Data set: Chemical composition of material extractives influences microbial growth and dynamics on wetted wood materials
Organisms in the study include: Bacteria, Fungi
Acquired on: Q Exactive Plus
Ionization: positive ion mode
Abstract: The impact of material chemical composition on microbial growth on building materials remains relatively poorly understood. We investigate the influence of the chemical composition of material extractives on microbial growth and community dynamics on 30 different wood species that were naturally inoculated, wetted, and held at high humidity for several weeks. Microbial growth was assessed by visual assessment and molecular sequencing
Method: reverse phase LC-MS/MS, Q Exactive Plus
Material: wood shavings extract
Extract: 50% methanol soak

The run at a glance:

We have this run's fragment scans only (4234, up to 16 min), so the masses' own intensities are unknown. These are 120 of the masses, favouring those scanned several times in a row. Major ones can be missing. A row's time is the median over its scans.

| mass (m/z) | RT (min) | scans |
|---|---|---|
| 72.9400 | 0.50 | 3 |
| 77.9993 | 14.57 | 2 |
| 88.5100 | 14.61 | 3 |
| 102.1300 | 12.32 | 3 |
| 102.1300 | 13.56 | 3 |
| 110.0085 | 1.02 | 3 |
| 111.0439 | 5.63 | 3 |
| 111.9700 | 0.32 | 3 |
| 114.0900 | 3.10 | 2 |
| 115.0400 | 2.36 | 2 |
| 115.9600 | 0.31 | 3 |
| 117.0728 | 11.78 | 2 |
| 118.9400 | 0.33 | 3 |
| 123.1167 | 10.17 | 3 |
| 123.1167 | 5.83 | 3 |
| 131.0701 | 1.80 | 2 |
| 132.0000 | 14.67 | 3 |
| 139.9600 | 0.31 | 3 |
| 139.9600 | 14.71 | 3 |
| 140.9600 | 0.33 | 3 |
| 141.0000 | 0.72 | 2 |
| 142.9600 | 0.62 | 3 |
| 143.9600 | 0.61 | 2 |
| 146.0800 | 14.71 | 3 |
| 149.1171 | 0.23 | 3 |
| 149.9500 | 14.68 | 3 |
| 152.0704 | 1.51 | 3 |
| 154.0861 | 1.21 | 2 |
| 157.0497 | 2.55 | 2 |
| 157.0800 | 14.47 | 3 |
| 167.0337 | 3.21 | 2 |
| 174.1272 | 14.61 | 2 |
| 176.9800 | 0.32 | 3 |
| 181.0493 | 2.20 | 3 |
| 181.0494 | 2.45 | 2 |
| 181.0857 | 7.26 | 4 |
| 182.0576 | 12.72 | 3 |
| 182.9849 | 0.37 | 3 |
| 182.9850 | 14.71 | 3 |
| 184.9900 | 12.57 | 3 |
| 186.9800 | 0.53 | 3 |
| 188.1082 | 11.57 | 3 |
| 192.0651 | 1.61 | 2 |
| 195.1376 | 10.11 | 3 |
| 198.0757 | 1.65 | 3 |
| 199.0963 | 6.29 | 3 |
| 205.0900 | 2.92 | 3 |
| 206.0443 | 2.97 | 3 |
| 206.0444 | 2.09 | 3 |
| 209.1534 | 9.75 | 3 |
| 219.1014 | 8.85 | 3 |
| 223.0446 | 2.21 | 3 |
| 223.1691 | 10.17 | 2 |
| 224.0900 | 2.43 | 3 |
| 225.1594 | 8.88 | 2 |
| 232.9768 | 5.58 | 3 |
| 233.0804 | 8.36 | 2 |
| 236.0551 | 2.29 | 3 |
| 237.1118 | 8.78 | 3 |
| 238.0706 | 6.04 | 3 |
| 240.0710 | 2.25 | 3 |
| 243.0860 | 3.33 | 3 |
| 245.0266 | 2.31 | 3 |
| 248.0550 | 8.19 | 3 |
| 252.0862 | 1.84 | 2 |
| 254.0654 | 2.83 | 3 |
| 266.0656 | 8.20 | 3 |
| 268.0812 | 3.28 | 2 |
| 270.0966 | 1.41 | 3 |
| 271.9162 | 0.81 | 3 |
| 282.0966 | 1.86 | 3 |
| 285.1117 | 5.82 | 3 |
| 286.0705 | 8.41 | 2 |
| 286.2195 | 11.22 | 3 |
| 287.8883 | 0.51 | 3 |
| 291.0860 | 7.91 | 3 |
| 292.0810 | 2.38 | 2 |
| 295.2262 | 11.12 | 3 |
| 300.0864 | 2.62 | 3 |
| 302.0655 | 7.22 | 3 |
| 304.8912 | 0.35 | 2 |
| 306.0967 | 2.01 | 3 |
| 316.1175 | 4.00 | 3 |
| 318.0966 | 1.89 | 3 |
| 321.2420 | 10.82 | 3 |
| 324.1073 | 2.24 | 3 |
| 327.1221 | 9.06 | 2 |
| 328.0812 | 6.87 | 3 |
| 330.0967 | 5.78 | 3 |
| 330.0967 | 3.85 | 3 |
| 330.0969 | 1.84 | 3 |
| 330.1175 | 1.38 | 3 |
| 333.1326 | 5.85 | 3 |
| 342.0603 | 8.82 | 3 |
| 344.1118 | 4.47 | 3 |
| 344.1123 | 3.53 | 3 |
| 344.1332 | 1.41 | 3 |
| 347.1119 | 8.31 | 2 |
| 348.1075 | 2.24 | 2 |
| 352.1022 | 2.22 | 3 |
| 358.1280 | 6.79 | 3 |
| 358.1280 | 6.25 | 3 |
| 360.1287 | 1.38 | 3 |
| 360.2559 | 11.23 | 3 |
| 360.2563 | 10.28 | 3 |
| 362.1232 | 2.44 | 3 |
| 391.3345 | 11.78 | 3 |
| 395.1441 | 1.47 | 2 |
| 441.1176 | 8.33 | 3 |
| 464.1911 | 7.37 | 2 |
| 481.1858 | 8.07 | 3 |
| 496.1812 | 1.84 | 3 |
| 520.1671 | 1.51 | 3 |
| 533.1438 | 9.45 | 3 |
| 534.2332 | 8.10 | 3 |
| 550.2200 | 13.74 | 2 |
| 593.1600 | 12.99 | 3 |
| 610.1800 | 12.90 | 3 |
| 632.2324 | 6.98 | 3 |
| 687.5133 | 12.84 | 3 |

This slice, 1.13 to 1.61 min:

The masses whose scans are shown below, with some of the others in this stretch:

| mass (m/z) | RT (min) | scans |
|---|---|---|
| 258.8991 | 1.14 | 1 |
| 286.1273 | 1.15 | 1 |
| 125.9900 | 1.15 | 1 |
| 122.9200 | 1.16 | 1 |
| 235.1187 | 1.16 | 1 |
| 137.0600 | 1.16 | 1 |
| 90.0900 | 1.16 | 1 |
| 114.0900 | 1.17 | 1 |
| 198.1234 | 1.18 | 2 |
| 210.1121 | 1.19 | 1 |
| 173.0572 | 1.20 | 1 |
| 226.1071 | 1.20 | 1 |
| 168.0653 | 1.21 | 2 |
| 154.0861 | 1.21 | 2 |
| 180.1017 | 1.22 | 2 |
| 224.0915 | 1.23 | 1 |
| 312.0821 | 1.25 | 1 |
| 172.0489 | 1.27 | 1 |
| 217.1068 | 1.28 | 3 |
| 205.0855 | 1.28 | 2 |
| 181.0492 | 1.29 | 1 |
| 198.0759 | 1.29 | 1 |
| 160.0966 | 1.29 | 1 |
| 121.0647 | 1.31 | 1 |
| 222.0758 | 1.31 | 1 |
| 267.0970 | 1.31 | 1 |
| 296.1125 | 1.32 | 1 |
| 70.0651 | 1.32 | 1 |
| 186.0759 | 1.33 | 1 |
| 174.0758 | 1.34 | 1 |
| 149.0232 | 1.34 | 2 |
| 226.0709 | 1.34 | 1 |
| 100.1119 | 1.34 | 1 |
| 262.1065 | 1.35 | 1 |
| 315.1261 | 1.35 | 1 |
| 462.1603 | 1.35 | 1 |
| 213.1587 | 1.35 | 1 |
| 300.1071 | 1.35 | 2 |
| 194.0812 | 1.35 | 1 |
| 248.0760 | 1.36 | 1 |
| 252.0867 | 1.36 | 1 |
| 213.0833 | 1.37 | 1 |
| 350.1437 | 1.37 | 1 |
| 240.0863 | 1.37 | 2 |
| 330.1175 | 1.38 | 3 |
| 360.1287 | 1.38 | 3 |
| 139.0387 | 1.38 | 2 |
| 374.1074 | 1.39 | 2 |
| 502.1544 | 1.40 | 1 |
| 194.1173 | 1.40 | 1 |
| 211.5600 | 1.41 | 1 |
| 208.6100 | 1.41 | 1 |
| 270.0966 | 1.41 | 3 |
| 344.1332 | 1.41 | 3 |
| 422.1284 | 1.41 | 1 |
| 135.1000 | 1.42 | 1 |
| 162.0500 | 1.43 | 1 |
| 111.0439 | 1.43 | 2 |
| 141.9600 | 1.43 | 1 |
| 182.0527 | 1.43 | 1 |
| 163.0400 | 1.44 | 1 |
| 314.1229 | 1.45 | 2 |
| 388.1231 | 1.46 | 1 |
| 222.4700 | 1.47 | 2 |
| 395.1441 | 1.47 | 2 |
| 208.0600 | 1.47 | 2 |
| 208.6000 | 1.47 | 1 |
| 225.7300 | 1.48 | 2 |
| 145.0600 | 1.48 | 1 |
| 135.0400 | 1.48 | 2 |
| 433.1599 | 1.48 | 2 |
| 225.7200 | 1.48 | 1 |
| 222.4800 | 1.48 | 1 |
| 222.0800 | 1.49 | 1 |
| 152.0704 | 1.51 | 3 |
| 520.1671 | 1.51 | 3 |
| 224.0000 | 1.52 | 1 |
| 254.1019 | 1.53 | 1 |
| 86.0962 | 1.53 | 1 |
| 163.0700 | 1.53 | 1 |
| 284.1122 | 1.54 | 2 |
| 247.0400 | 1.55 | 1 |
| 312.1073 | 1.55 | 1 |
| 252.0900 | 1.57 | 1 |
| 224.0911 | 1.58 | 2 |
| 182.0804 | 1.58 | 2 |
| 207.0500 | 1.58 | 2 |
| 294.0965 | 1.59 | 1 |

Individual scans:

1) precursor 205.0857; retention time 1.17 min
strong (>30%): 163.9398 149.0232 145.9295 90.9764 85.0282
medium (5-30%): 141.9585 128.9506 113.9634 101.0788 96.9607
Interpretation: Best ion formula, uncertain: C12H13O3+. A better scan would help confirm this. Much of the strong signal is not assigned to this ion.

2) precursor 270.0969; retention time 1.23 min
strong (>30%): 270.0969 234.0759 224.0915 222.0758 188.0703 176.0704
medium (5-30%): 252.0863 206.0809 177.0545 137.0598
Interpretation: Likely formula C12H15NO6 ([M+H]+, ion C12H16NO6+). Class: Tetrahydroisoquinolines.
Ranked candidates for C12H15NO6 [M+H]+:
  34% O=C(O)C1Cc2cc(O)c(O)cc2C(C(O)CO)N1
  3% O=C(O)C1Cc2cc(O)c(O)cc2C(CO)(CO)N1 (in silico)
  63% none of these
Peak formulas, by exact mass:
  270.0969: C12H16NO6+ precursor
  252.0863: C12H14NO5+ (H2O lost)
  234.0759: C12H12NO4+ (2 H2O lost)
  224.0915: C11H14NO4+ (CH2O2 lost)
  222.0758: C11H12NO4+ (CH4O2 lost)
  206.0809: C11H12NO3+ (CH2O2 + H2O lost)
  188.0703: C11H10NO2+
  177.0545: C10H9O3+ (C2H7NO3 lost)
  176.0704: C10H10NO2+ (C2H6O4 lost)
  137.0598: C8H9O2+ (C4H7NO4 lost)

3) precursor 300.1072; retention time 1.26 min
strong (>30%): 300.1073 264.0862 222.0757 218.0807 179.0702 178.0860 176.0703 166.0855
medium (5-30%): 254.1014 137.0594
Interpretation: Likely formula C13H17NO7 ([M+H]+, ion C13H18NO7+).
Peak formulas, by exact mass:
  300.1073: C13H18NO7+ precursor
  264.0862: C13H14NO5+ (2 H2O lost)
  254.1014: C12H16NO5+ (CH2O2 lost)
  222.0757: C11H12NO4+ (C2H6O3 lost)
  218.0807: C12H12NO3+
  179.0702: C10H11O3+ (C3H7NO4 lost)
  178.0860: C10H12NO2+ (C3H6O5 lost)
  176.0703: C10H10NO2+ (C3H8O5 lost)
  166.0855: C9H12NO2+ (C4H6O5 lost)
  137.0594: C8H9O2+ (C5H9NO5 lost)

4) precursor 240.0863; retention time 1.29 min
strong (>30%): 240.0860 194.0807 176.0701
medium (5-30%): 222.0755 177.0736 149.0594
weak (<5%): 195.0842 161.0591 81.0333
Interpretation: The ion is C11H14NO5+.
Peak formulas, by exact mass:
  240.0860: C11H14NO5+ precursor
  222.0755: C11H12NO4+ (H2O lost)
  194.0807: C10H12NO3+ (CH2O2 lost)
  176.0701: C10H10NO2+ (CH2O2 + H2O lost)
  161.0591: C10H9O2+ (CH5NO3 lost)
  149.0594: C9H9O2+ (C2H5NO3 lost)
  81.0333: C5H5O+ (C6H9NO4 lost)

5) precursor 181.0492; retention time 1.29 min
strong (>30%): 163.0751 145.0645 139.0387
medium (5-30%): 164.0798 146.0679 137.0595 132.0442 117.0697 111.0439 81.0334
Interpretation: Likely formula C9H8O4 ([M+H]+, ion C9H9O4+).

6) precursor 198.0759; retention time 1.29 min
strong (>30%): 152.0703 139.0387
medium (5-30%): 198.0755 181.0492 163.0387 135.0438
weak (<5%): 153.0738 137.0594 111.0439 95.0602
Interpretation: Elutes with scan 5, and together they fit one molecule, C9H8O4, as [M+H]+ there and [M+NH4]+ here. The ion is then C9H12NO4+.
Peak formulas, by exact mass:
  198.0755: C9H12NO4+ precursor
  181.0492: C9H9O4+ (NH3 lost)
  163.0387: C9H7O3+ (H2O + NH3 lost)
  152.0703: C8H10NO2+ (CH2O2 lost)
  139.0387: C7H7O3+ (C2H5NO lost)
  137.0594: C8H9O2+ (CH3NO2 lost)
  135.0438: C8H7O2+ (CH5NO2 lost)
  111.0439: C6H7O2+ (C3H5NO2 lost)

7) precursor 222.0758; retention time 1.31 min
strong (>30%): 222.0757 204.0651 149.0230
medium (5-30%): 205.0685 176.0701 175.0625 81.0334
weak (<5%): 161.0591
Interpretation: The ion is C11H12NO4+.
Peak formulas, by exact mass:
  222.0757: C11H12NO4+ precursor
  204.0651: C11H10NO3+ (H2O lost)
  176.0701: C10H10NO2+ (CH2O2 lost)
  175.0625: C10H9NO2+•
  161.0591: C10H9O2+ (CH3NO2 lost)
  149.0230: C8H5O3+ (C3H7NO lost)
  81.0334: C5H5O+ (C6H7NO3 lost)

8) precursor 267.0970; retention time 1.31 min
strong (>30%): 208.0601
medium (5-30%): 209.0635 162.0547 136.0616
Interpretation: Best ion formula, uncertain: C12H15N2O5+.
Peak formulas, by exact mass:
  208.0601: C10H10NO4+ (C2H5NO lost)
  162.0547: C9H8NO2+ (C3H7NO3 lost)

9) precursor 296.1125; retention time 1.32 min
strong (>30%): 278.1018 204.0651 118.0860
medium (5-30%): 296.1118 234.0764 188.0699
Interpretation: The ion is C14H18NO6+.
Peak formulas, by exact mass:
  296.1118: C14H18NO6+ precursor
  278.1018: C14H16NO5+ (H2O lost)
  234.0764: C12H12NO4+ (C2H6O2 lost)
  204.0651: C11H10NO3+ (C3H8O3 lost)
  188.0699: C11H10NO2+ (C3H8O4 lost)
  118.0860: C5H12NO2+ (C9H6O4 lost)

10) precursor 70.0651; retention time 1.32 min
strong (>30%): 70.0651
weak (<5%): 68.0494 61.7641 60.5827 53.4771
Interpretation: Best ion formula, uncertain: C4H8N+. Possibly formed in the source.

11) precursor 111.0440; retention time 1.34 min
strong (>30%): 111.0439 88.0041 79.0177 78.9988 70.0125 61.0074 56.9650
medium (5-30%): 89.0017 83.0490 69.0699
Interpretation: Likely formula C6H6O2 ([M+H]+, ion C6H7O2+). Much of the strong signal is not assigned to this ion.

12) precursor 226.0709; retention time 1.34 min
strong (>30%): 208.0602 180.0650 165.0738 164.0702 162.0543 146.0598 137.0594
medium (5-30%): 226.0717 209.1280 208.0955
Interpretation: Likely formula C10H11NO5 ([M+H]+, ion C10H12NO5+).
Ranked candidates for C10H11NO5 [M+H]+:
  6% 1,5,7,8-tetrahydroxy-1,2,3,5-tetrahydro-3-benzazepin-4-one, O=C1NCC(O)c2cc(O)c(O)cc2C1O
  4% O=C(O)C1NCc2cc(O)c(O)cc2C1O (in silico)
  90% none of these
Peak formulas, by exact mass:
  226.0717: C10H12NO5+ precursor
  208.0602: C10H10NO4+ (H2O lost)
  180.0650: C9H10NO3+ (CH2O2 lost)
  164.0702: C9H10NO2+ (CH2O3 lost)
  162.0543: C9H8NO2+ (CH2O2 + H2O lost)
  146.0598: C9H8NO+ (CH4O4 lost)
  137.0594: C8H9O2+ (C2H3NO3 lost)

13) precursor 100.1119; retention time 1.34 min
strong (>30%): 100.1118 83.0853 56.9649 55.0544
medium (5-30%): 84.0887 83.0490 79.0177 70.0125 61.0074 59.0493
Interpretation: The ion is C6H14N+. Class: Organonitrogen compounds.
Peak formulas, by exact mass:
  100.1118: C6H14N+ precursor
  83.0853: C6H11+ (NH3 lost)
  55.0544: C4H7+ (C2H7N lost)

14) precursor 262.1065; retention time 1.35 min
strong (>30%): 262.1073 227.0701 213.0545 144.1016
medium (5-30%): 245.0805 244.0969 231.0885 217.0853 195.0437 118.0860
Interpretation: Formula only (level 4): C14H15NO4, [M+H]+.
Peak formulas, by exact mass:
  262.1073: C14H16NO4+ precursor
  245.0805: C14H13O4+ (NH3 lost)
  244.0969: C14H14NO3+ (H2O lost)
  231.0885: C13H13NO3+•
  227.0701: C14H11O3+ (H2O + NH3 lost)
  217.0853: C13H13O3+ (CH3NO lost)
  213.0545: C13H9O3+
  195.0437: C13H7O2+

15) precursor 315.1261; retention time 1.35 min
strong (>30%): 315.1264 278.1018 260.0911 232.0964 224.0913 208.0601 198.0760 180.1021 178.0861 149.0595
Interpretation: Likely formula C14H19NO7 ([M+H]+, ion C14H20NO7+). What was isolated is the M+1 isotope of that ion.

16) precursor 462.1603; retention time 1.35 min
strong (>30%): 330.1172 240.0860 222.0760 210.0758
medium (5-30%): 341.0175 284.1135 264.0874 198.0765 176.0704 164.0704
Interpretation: Best ion formula, uncertain: C19H28NO12+.
Peak formulas, by exact mass:
  330.1172: C14H20NO8+ (C5H8O4 lost)
  284.1135: C13H18NO6+ (C6H10O6 lost)
  264.0874: C13H14NO5+ (C6H14O7 lost)
  240.0860: C11H14NO5+
  222.0760: C11H12NO4+
  210.0758: C10H12NO4+
  198.0765: C9H12NO4+
  176.0704: C10H10NO2+
  164.0704: C9H10NO2+

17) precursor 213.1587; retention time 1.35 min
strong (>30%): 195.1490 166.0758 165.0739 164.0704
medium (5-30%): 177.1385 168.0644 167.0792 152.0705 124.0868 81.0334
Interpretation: Neutral losses: H2O to 195.1490, 2 H2O to 177.1385.

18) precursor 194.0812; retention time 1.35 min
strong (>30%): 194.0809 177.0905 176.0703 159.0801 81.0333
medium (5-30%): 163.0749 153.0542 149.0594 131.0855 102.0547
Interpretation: Best ion formula, uncertain: C10H12NO3+.

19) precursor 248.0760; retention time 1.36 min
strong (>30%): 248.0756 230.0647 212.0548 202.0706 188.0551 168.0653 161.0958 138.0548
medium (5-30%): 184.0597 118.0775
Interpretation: Best ion formula, uncertain: C9H14NO7+.
Peak formulas, by exact mass:
  248.0756: C9H14NO7+ precursor
  230.0647: C9H12NO6+ (H2O lost)
  212.0548: C9H10NO5+ (2 H2O lost)
  202.0706: C8H12NO5+ (CH2O2 lost)
  188.0551: C7H10NO5+ (C2H4O2 lost)
  184.0597: C8H10NO4+ (CH2O2 + H2O lost)
  168.0653: C8H10NO3+ (CH4O4 lost)
  138.0548: C7H8NO2+ (C2H6O5 lost)

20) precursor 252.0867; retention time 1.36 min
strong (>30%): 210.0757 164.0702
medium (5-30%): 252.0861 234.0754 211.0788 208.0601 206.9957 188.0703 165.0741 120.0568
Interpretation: Elutes with scan 2, and the two masses fit one molecule, C12H15NO6, as [M+H]+ there and [M+H-H2O]+ here. That would make the ion C12H14NO5+.
Peak formulas, by exact mass:
  252.0861: C12H14NO5+ precursor
  234.0754: C12H12NO4+ (H2O lost)
  210.0757: C10H12NO4+ (C2H2O lost)
  208.0601: C10H10NO4+ (C2H4O lost)
  188.0703: C11H10NO2+ (CH2O2 + H2O lost)
  164.0702: C9H10NO2+ (C3H4O3 lost)
  120.0568: C8H8O+•

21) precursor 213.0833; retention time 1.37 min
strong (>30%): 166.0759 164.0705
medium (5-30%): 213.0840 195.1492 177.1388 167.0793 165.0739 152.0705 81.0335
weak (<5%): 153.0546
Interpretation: Fragments with one fitting formula: 152.0705 C8H10NO2+.

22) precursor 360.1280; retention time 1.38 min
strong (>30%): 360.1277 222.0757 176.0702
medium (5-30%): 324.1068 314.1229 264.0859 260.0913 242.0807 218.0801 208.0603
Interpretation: Likely formula C15H21NO9 ([M+H]+, ion C15H22NO9+).
Peak formulas, by exact mass:
  360.1277: C15H22NO9+ precursor
  324.1068: C15H18NO7+ (2 H2O lost)
  314.1229: C14H20NO7+ (CH2O2 lost)
  264.0859: C13H14NO5+
  260.0913: C14H14NO4+
  242.0807: C14H12NO3+
  222.0757: C11H12NO4+ (C4H10O5 lost)
  218.0801: C12H12NO3+
  208.0603: C10H10NO4+ (C5H12O5 lost)
  176.0702: C10H10NO2+ (C5H12O7 lost)

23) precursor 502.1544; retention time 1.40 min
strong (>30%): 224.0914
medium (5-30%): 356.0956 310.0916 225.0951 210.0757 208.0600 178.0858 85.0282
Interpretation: Neutral losses: C6H10O4 to 356.0956. Fragments with one fitting formula: 85.0282 C4H5O2+. Tentative formulas, best first: C25H28NO8S+, score 0.14.

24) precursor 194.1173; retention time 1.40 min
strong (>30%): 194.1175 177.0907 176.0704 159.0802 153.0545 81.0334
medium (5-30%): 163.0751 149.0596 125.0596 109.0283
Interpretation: The ion is C11H16NO2+.
Peak formulas, by exact mass:
  194.1175: C11H16NO2+ precursor
  177.0907: C11H13O2+ (NH3 lost)
  163.0751: C10H11O2+ (CH5N lost)
  159.0802: C11H11O+ (H2O + NH3 lost)
  149.0596: C9H9O2+ (C2H7N lost)
  125.0596: C7H9O2+ (C4H7N lost)
  109.0283: C6H5O2+ (C5H11N lost)
  81.0334: C5H5O+ (C6H11NO lost)

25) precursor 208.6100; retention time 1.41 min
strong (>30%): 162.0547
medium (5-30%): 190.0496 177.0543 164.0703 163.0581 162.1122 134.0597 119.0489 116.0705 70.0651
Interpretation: Unassigned.

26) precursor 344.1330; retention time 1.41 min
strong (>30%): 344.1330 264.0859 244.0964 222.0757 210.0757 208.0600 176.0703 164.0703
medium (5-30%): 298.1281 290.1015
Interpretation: Likely formula C15H21NO8 ([M+H]+, ion C15H22NO8+).
Peak formulas, by exact mass:
  344.1330: C15H22NO8+ precursor
  298.1281: C14H20NO6+ (CH2O2 lost)
  290.1015: C15H16NO5+ (3 H2O lost)
  264.0859: C13H14NO5+
  244.0964: C14H14NO3+
  222.0757: C11H12NO4+ (C4H10O4 lost)
  210.0757: C10H12NO4+ (C5H10O4 lost)
  208.0600: C10H10NO4+ (C5H12O4 lost)
  176.0703: C10H10NO2+ (C5H12O6 lost)
  164.0703: C9H10NO2+ (C6H12O6 lost)

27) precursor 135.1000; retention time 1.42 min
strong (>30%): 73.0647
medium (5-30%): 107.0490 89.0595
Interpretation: Likely formula C6H14O3 ([M+H]+, ion C6H15O3+). Class: Organooxygen compounds.
Ranked candidates for C6H14O3 [M+H]+:
  22% 2-(2-Ethoxyethoxy)ethanol, CCOCCOCCO
  78% none of these
Peak formulas, by exact mass:
  89.0595: C4H9O2+ (C2H6O lost)
  73.0647: C4H9O+ (C2H6O2 lost)

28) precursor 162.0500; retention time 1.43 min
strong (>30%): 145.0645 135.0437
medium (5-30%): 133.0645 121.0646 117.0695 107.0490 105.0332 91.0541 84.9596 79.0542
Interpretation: Fragments with one fitting formula: 117.0695 C9H9+, 91.0541 C7H7+.

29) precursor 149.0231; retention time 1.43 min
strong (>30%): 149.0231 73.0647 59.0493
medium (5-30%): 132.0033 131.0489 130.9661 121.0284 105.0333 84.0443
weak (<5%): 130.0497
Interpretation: Best ion formula, uncertain: C8H5O3+. A better scan would help confirm this.

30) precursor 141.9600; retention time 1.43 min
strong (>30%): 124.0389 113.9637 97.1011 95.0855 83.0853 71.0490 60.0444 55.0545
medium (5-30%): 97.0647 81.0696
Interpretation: Unknown.

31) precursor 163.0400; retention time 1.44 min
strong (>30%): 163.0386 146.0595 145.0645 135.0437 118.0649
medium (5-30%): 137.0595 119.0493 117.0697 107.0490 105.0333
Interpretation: No annotation.

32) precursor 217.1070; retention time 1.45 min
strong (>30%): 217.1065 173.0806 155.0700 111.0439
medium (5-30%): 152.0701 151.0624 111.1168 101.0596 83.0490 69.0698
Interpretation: Tentatively Lactone G (AA-DEG), O=C1CCCCC(=O)OCCOCCO1 (C10H16O5, [M+H]+).
Ranked candidates for C10H16O5 [M+H]+:
  60% Lactone G (AA-DEG), O=C1CCCCC(=O)OCCOCCO1
  40% none of these
Peak formulas, by exact mass:
  217.1065: C10H17O5+ precursor
  173.0806: C8H13O4+ (C2H4O lost)
  155.0700: C8H11O3+ (C2H6O2 lost)
  111.1168: C8H15+ (C2H2O5 lost)
  111.0439: C6H7O2+ (C4H10O3 lost)
  101.0596: C5H9O2+ (C5H8O3 lost)
  83.0490: C5H7O+ (C5H10O4 lost)
  69.0698: C5H9+ (C5H8O5 lost)

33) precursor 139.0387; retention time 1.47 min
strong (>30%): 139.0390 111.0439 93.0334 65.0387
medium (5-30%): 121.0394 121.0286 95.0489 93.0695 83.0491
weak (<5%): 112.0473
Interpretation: [M+H]+ of C7H6O3; a weak lead is 3,4-Dihydroxybenzaldehyde, O=Cc1ccc(O)c(O)c1 or something close to it.
Ranked candidates for C7H6O3 [M+H]+:
  30% 3,4-Dihydroxybenzaldehyde, O=Cc1ccc(O)c(O)c1
  6% 2,3-Dihydroxybenzaldehyde, O=Cc1cccc(O)c1O
  4% 2,5-Dihydroxybenzaldehyde, O=Cc1cc(O)ccc1O
  60% none of these
Peak formulas, by exact mass:
  139.0390: C7H7O3+ precursor
  121.0286: C7H5O2+ (H2O lost)
  111.0439: C6H7O2+ (CO lost)
  95.0489: C6H7O+ (CO2 lost)
  93.0334: C6H5O+ (CH2O2 lost)
  83.0491: C5H7O+ (C2O2 lost)
  65.0387: C5H5+ (C2H2O3 lost)

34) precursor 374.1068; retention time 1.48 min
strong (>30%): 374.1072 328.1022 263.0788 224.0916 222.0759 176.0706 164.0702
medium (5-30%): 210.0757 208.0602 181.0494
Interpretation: Likely formula C15H19NO10 ([M+H]+, ion C15H20NO10+). Class: Carboxylic acids and derivatives.
Peak formulas, by exact mass:
  374.1072: C15H20NO10+ precursor
  328.1022: C14H18NO8+ (CH2O2 lost)
  263.0788: C13H13NO5+•
  224.0916: C11H14NO4+ (C4H6O6 lost)
  222.0759: C11H12NO4+ (C4H8O6 lost)
  210.0757: C10H12NO4+ (C5H8O6 lost)
  208.0602: C10H10NO4+ (C5H10O6 lost)
  181.0494: C9H9O4+ (C6H11NO6 lost)
  176.0706: C10H10NO2+ (C5H10O8 lost)
  164.0702: C9H10NO2+

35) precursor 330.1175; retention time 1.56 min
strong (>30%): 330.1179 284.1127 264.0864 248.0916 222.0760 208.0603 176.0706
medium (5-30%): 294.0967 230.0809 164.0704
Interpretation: Likely formula C14H19NO8 ([M+H]+, ion C14H20NO8+).
Peak formulas, by exact mass:
  330.1179: C14H20NO8+ precursor
  294.0967: C14H16NO6+ (2 H2O lost)
  284.1127: C13H18NO6+ (CH2O2 lost)
  264.0864: C13H14NO5+
  248.0916: C13H14NO4+
  230.0809: C13H12NO3+
  222.0760: C11H12NO4+ (C3H8O4 lost)
  208.0603: C10H10NO4+ (C4H10O4 lost)
  176.0706: C10H10NO2+ (C4H10O6 lost)
  164.0704: C9H10NO2+ (C5H10O6 lost)

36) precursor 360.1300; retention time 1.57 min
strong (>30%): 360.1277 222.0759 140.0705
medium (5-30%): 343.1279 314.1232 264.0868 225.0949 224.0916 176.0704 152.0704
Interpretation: Likely formula C15H21NO9 ([M+H]+, ion C15H22NO9+). A better scan would help confirm this.
Peak formulas, by exact mass:
  360.1277: C15H22NO9+ precursor
  314.1232: C14H20NO7+ (CH2O2 lost)
  264.0868: C13H14NO5+
  224.0916: C11H14NO4+ (C4H8O5 lost)
  222.0759: C11H12NO4+ (C4H10O5 lost)
  176.0704: C10H10NO2+ (C5H12O7 lost)
  152.0704: C8H10NO2+
  140.0705: C7H10NO2+

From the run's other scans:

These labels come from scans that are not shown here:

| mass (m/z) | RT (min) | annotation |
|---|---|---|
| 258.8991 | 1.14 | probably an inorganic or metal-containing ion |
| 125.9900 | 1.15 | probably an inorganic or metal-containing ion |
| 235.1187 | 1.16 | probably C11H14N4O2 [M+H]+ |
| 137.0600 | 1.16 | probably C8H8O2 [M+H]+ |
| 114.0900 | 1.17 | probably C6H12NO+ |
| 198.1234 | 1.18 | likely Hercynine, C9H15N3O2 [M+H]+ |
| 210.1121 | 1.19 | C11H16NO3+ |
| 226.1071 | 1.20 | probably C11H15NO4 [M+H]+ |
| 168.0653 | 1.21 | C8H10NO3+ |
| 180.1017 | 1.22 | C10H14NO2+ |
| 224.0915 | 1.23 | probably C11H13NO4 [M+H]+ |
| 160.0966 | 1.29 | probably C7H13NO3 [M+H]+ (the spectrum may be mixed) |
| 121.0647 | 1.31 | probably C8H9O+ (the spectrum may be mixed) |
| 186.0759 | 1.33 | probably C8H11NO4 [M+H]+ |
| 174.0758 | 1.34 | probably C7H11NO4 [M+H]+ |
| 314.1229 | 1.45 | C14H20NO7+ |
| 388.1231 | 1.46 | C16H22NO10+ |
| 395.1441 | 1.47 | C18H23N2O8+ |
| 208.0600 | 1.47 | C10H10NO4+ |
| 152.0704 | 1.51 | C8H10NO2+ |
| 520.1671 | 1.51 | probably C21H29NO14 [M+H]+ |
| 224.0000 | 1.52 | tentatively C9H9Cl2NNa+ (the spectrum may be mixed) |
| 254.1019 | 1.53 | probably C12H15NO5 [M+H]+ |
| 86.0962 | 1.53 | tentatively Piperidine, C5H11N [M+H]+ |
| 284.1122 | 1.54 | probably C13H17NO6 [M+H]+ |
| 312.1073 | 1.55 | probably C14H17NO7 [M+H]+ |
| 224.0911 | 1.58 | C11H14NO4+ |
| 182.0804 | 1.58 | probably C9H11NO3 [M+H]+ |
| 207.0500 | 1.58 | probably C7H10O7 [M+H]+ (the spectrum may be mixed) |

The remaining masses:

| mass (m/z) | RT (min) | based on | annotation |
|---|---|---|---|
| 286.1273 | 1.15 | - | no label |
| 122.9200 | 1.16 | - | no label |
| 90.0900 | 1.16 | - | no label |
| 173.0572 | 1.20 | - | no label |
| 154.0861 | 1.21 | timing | probably [M+NH4]+ of the molecule that gives 137.0600 (C8H8O2) |
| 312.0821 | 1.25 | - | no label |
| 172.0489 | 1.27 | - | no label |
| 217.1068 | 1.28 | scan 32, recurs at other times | tentatively Lactone G (AA-DEG), C10H16O5 [M+H]+, usually a lab contaminant (perhaps background, or a peak's tail) |
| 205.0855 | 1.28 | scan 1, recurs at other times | tentatively C12H13O3+ (the spectrum may be mixed) (perhaps background, or a peak's tail) |
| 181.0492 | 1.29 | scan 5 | probably C9H8O4 [M+H]+ |
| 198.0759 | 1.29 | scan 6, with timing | probably [M+NH4]+ of the molecule that gives 181.0492 (C9H8O4) |
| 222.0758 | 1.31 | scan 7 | C11H12NO4+ |
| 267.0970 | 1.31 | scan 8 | tentatively C12H15N2O5+ |
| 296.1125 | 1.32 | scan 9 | C14H18NO6+ |
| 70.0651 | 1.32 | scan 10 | tentatively C4H8N+ |
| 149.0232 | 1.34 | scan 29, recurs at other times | tentatively C8H5O3+ (perhaps background, or a peak's tail) |
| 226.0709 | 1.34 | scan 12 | probably C10H11NO5 [M+H]+ |
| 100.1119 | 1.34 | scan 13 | C6H14N+ |
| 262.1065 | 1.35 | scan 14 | probably C14H15NO4 [M+H]+ |
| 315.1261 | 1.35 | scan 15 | perhaps an isotope peak of C14H20NO7+ |
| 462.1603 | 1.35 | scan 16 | tentatively C19H28NO12+ |
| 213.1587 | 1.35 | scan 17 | no label |
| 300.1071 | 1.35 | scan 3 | probably C13H17NO7 [M+H]+ |
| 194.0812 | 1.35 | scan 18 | tentatively C10H12NO3+ |
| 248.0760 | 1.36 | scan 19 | tentatively C9H14NO7+ |
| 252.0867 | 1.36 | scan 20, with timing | probably [M+H-H2O]+ of the molecule that gives 270.0966 (C12H15NO6) |
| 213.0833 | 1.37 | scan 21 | no label |
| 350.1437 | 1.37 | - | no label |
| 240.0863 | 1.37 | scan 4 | C11H14NO5+ |
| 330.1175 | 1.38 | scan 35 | probably C14H19NO8 [M+H]+ |
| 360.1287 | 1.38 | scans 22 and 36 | probably C15H21NO9 [M+H]+ |
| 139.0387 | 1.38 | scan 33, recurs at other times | tentatively 3,4-Dihydroxybenzaldehyde or an isomer, C7H6O3 [M+H]+ (perhaps background, or a peak's tail) |
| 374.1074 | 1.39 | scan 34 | probably C15H19NO10 [M+H]+ |
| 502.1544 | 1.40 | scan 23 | no label |
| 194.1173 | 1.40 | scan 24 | C11H16NO2+ |
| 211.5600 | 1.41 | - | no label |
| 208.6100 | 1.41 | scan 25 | no label |
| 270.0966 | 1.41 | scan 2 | probably C12H15NO6 [M+H]+ |
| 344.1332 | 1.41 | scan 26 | probably C15H21NO8 [M+H]+ |
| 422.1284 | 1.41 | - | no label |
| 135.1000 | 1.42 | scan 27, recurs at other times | probably C6H14O3 [M+H]+ (perhaps background, or a peak's tail) |
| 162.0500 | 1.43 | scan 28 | no label |
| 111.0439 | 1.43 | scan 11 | probably C6H6O2 [M+H]+ (the spectrum may be mixed) |
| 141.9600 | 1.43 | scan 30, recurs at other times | no label (perhaps background, or a peak's tail) |
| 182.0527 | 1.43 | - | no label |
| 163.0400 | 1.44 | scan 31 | no label |
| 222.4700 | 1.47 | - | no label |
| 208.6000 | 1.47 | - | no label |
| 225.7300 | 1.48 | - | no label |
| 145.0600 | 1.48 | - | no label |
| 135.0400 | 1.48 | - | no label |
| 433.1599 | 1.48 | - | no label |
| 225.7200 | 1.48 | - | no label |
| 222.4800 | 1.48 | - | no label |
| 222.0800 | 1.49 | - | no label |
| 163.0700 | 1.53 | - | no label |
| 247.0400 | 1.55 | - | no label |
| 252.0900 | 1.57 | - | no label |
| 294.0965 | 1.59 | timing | probably [M+H-H2O]+ of the molecule that gives 312.1073 (C14H17NO7) |

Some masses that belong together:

- At 1.16 min, 2 masses probably come from one molecule, C8H8O2: 137.0600 [M+H]+ and 154.0861 [M+NH4]+.
- At 1.29 min, 2 masses probably come from one molecule, C9H8O4: 181.0492 [M+H]+ and 198.0759 [M+NH4]+.
- At 1.41 min, 2 masses probably come from one molecule, C12H15NO6: 270.0966 [M+H]+ and 252.0867 [M+H-H2O]+.
- At 1.55 min, 2 masses probably come from one molecule, C14H17NO7: 312.1073 [M+H]+ and 294.0965 [M+H-H2O]+.